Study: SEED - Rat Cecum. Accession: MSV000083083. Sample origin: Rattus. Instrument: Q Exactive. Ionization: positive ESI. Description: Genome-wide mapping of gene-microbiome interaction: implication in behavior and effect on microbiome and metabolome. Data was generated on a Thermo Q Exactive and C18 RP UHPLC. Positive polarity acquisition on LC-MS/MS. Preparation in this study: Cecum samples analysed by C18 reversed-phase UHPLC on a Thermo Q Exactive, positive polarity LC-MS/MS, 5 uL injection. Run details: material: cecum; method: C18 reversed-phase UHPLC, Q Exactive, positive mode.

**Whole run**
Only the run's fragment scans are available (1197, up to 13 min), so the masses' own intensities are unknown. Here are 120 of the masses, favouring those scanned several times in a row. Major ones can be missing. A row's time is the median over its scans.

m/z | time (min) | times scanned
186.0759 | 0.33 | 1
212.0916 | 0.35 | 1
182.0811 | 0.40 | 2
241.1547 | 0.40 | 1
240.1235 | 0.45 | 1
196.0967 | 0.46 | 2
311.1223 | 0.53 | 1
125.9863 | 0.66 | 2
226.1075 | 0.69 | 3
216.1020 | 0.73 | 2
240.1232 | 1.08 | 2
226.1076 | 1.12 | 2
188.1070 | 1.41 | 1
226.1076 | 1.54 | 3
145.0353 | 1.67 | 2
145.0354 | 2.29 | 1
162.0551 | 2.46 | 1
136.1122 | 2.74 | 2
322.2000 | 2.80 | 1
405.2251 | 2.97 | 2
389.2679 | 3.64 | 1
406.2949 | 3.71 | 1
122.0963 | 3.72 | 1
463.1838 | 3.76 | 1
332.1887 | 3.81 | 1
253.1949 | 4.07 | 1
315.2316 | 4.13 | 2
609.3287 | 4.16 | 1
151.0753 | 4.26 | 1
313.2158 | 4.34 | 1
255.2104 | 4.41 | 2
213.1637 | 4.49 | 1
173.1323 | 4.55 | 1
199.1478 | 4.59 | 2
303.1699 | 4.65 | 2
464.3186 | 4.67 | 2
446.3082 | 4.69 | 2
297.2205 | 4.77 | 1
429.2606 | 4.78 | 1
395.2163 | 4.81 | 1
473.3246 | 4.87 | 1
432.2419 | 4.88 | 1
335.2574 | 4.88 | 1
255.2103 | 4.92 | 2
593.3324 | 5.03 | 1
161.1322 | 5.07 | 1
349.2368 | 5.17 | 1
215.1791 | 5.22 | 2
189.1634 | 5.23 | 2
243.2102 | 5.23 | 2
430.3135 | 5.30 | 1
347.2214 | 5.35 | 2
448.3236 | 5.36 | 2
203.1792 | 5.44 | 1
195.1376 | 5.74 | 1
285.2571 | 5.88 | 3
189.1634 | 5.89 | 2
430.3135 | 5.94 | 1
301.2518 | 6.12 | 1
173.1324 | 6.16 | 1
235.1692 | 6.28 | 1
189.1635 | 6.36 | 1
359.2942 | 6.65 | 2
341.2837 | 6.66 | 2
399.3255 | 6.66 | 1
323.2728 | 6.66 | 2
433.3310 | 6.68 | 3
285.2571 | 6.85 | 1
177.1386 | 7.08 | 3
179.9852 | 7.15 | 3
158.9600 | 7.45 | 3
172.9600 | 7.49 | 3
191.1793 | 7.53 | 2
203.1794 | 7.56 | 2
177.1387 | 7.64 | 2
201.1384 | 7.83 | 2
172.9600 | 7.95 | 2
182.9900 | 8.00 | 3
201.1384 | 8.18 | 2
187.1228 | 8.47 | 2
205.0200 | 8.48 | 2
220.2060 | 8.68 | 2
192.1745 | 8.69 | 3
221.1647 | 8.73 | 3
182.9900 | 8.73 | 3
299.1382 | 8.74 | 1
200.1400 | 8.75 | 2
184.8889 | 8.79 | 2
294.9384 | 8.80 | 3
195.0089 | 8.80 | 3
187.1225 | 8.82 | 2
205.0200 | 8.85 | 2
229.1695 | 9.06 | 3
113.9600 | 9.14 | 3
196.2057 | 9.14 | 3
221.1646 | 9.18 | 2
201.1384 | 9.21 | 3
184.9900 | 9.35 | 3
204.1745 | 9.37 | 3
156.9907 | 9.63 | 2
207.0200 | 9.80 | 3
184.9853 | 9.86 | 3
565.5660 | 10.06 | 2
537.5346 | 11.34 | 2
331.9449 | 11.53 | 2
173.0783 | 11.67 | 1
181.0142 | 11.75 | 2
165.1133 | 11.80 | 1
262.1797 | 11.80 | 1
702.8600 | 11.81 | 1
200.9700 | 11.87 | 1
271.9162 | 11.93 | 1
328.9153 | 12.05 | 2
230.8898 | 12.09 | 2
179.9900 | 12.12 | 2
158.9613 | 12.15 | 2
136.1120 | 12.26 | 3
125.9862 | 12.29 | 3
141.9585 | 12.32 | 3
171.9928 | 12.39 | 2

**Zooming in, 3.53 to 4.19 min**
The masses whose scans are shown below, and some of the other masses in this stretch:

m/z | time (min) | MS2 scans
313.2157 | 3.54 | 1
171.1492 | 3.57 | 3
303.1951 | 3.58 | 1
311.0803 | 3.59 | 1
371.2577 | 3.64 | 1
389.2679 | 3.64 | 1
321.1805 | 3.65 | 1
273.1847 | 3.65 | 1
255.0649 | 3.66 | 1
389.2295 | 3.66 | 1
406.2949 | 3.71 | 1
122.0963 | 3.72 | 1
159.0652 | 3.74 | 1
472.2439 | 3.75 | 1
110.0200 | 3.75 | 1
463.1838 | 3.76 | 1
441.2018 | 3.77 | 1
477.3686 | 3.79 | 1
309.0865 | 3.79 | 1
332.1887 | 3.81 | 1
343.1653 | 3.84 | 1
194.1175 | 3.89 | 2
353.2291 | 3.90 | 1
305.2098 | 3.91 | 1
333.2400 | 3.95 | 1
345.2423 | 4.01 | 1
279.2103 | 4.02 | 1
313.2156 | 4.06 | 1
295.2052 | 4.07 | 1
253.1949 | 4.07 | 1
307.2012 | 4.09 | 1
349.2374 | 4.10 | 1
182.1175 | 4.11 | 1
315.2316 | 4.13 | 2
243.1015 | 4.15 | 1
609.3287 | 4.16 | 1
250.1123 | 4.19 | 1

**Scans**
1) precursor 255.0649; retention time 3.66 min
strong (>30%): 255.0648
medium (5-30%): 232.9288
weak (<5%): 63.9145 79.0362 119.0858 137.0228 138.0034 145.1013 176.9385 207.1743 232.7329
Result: Composition C15H11O4+; not identified further. A better scan would help confirm this.

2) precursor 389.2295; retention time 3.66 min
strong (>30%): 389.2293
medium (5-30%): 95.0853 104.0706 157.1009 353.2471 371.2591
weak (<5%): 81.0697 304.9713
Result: Tentative composition C21H34NaO5+. A better scan would help confirm this.

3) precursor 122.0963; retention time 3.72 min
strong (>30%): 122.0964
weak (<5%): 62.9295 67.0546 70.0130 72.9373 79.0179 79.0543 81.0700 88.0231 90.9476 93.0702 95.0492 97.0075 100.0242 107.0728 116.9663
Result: Composition C8H12N+; not identified further. A better scan would help confirm this.

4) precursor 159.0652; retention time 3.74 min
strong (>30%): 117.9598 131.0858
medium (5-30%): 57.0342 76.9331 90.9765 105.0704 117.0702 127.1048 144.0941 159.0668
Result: Tentative composition C7H11O4+. A better scan would help confirm this.

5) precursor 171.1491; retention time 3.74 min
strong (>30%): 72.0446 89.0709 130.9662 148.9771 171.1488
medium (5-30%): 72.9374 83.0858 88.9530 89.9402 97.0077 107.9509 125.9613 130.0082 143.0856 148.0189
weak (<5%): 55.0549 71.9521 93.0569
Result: Tentative composition C9H19N2O+.

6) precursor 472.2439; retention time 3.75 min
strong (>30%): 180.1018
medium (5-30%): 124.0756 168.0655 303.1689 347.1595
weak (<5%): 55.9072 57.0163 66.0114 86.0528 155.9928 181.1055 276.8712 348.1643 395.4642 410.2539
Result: Small ions: 168.0655 C8H10NO3+, 124.0756 C7H10NO+.

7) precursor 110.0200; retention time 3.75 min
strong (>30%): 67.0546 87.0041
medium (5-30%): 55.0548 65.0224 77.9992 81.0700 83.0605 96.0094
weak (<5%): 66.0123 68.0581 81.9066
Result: Reads as inorganic or metal-containing ion. A better scan would help confirm this.

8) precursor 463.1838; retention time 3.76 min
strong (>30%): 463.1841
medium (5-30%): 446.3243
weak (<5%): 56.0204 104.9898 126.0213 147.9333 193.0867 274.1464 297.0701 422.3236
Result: Composition C24H28N2NaO6+; not identified further. Another ion of the same compound would help confirm this.

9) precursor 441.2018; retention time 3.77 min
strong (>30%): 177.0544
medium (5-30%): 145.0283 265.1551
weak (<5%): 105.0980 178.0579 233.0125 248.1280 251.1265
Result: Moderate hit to Diferuloyl putrescine, COc1cc(C=CC(=O)NCCCCNC(=O)C=Cc2ccc(O)c(OC)c2)ccc1O; C24H28N2O6 as [M+H]+. The formula is firmer than the structure. Belongs to Phenols.
Peaks: 265.1551 C14H21N2O3+; 248.1280 C14H18NO3+; 177.0544 C10H9O3+; 145.0283 C9H5O2+

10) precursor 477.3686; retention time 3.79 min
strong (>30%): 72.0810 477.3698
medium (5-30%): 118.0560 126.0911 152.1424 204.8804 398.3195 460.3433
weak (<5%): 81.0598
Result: Ion C28H49N2O4+, likely [M+H]+ of C28H48N2O4; structure open. Likely class: Steroids and steroid derivatives.
Peaks: 477.3698 C28H49N2O4+ (precursor); 460.3433 C28H46NO4+; 152.1424 C10H18N+; 126.0911 C7H12NO+; 72.0810 C4H10N+
Chance of each structure for C28H48N2O4 [M+H]+: CC(CCC(=O)NCCCCN)C1CCC2C3C(=O)C(O)C4CC(O)CCC4(C)C3CCC12C (in silico): 11%; CC(CCC(=O)NCCCCN)C1CCC2C3C(O)CC4CC(=O)CCC4(C)C3CC(O)C12C (in silico): 5%; other: 84%

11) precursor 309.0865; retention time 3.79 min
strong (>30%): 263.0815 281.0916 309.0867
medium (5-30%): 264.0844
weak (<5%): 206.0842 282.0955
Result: Likely Flazin, O=C(O)c1cc2c([nH]c3ccccc32)c(-c2ccc(CO)o2)n1 (C17H12N2O4, [M+H]+).
Peaks: 309.0867 C17H13N2O4+ (precursor); 281.0916 C16H13N2O3+; 263.0815 C16H11N2O2+
Chance of each structure for C17H12N2O4 [M+H]+: Flazin, O=C(O)c1cc2c([nH]c3ccccc32)c(-c2ccc(CO)o2)n1: 75%; other: 25%

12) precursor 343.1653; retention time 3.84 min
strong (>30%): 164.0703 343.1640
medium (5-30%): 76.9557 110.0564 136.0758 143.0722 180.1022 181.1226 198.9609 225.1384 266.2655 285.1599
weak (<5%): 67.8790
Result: Ion C19H23N2O4+, likely [M+H]+ of C19H22N2O4; structure open.
Peaks: 343.1640 C19H23N2O4+ (precursor); 285.1599 C17H21N2O2+; 225.1384 C15H17N2+; 181.1226 C11H17O2+; 180.1022 C10H14NO2+; 164.0703 C9H10NO2+; 143.0722 C10H9N+•; 136.0758 C8H10NO+

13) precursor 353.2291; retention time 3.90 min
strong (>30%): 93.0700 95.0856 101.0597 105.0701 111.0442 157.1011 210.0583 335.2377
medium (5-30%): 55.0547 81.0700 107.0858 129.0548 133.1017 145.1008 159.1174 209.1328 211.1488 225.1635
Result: Small ions: 159.1174 C12H15+, 157.1011 C12H13+, 145.1008 C11H13+, 133.1017 C10H13+, 129.0548 C6H9O3+, 111.0442 C6H7O2+, 107.0858 C8H11+, 105.0701 C8H9+, 101.0597 C5H9O2+, 95.0856 C7H11+, 93.0700 C7H9+, 81.0700 C6H9+, 55.0547 C4H7+.

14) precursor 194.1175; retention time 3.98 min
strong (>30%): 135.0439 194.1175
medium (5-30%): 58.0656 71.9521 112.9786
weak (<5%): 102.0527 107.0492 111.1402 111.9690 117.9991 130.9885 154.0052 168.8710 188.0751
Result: Ion C11H16NO2+, likely [M]+ of C11H16NO2; structure open.
Peaks: 194.1175 C11H16NO2+ (precursor); 135.0439 C8H7O2+; 107.0492 C7H7O+; 58.0656 C3H8N+
Chance of each structure for C11H16NO2 [M]+: (4-carboxyphenyl)methyl-trimethylazanium, C[N+](C)(C)Cc1ccc(C(=O)O)cc1: 48%; (3-carboxyphenyl)methyl-trimethylazanium, C[N+](C)(C)Cc1cccc(C(=O)O)c1: 3%; other: 49%

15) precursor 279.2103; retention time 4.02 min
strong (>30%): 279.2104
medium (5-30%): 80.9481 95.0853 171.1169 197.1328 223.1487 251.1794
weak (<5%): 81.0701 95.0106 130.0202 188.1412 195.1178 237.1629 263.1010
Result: Tentative composition C21H27+.
Peaks: 279.2104 C21H27+ (precursor); 251.1794 C19H23+; 237.1629 C18H21+; 223.1487 C17H19+; 197.1328 C15H17+; 171.1169 C13H15+; 95.0853 C7H11+; 81.0701 C6H9+

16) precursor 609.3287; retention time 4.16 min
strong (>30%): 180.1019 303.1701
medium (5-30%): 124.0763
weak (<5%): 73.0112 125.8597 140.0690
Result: Tentative composition C33H45N4O7+. Likely class: Tetrapyrroles and derivatives.
Peaks: 303.1701 C17H23N2O3+; 180.1019 C10H14NO2+; 124.0763 C7H10NO+

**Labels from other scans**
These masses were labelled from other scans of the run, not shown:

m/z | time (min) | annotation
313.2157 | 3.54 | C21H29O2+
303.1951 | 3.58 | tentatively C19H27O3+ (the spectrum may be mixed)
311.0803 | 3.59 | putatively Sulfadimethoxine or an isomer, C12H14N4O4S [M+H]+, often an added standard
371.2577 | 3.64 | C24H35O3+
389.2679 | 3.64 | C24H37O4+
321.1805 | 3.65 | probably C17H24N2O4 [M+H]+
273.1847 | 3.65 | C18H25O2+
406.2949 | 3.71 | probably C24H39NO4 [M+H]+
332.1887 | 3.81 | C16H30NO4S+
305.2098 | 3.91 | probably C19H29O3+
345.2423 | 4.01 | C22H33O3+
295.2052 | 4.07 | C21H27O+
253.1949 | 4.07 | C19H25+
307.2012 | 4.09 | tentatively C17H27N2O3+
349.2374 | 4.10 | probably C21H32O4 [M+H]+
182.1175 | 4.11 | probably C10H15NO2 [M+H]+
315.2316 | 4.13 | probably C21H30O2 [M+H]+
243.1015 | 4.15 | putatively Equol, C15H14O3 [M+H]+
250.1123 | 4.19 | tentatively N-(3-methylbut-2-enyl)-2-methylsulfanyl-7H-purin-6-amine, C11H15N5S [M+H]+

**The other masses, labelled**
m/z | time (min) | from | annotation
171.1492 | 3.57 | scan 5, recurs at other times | tentatively C9H19N2O+ (perhaps background, or a peak's tail)
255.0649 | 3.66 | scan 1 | probably C15H11O4+
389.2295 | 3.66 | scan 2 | tentatively C21H34NaO5+
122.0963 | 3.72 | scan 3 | probably C8H12N+
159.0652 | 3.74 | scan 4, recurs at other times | tentatively C7H11O4+ (perhaps background, or a peak's tail)
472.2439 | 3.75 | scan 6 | unknown
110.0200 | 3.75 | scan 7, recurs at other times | probably an inorganic or metal-containing ion (perhaps background, or a peak's tail)
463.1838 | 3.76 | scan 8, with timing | probably [M+Na]+ of the molecule that gives 441.2018 (tentatively Diferuloyl putrescine or an isomer)
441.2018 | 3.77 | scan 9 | tentatively Diferuloyl putrescine or an isomer, C24H28N2O6 [M+H]+
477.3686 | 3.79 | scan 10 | probably C28H48N2O4 [M+H]+
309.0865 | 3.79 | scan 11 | likely Flazin, C17H12N2O4 [M+H]+
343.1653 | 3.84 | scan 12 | probably C19H22N2O4 [M+H]+
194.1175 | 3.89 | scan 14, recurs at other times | probably C11H16NO2 [M]+ (perhaps background, or a peak's tail)
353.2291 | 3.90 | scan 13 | unknown
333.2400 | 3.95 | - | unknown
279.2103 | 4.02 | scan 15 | tentatively C21H27+
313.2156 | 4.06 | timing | probably [M+H-2H2O]+ of the molecule that gives 349.2374 (C21H32O4)
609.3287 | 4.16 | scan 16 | tentatively C33H45N4O7+

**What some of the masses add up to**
- At 3.77 min, 2 masses probably come from one molecule, tentatively Diferuloyl putrescine or an isomer (C24H28N2O6): 441.2018 [M+H]+ and 463.1838 [M+Na]+.
- At 4.10 min, 2 masses probably come from one molecule, C21H32O4: 349.2374 [M+H]+ and 313.2156 [M+H-2H2O]+.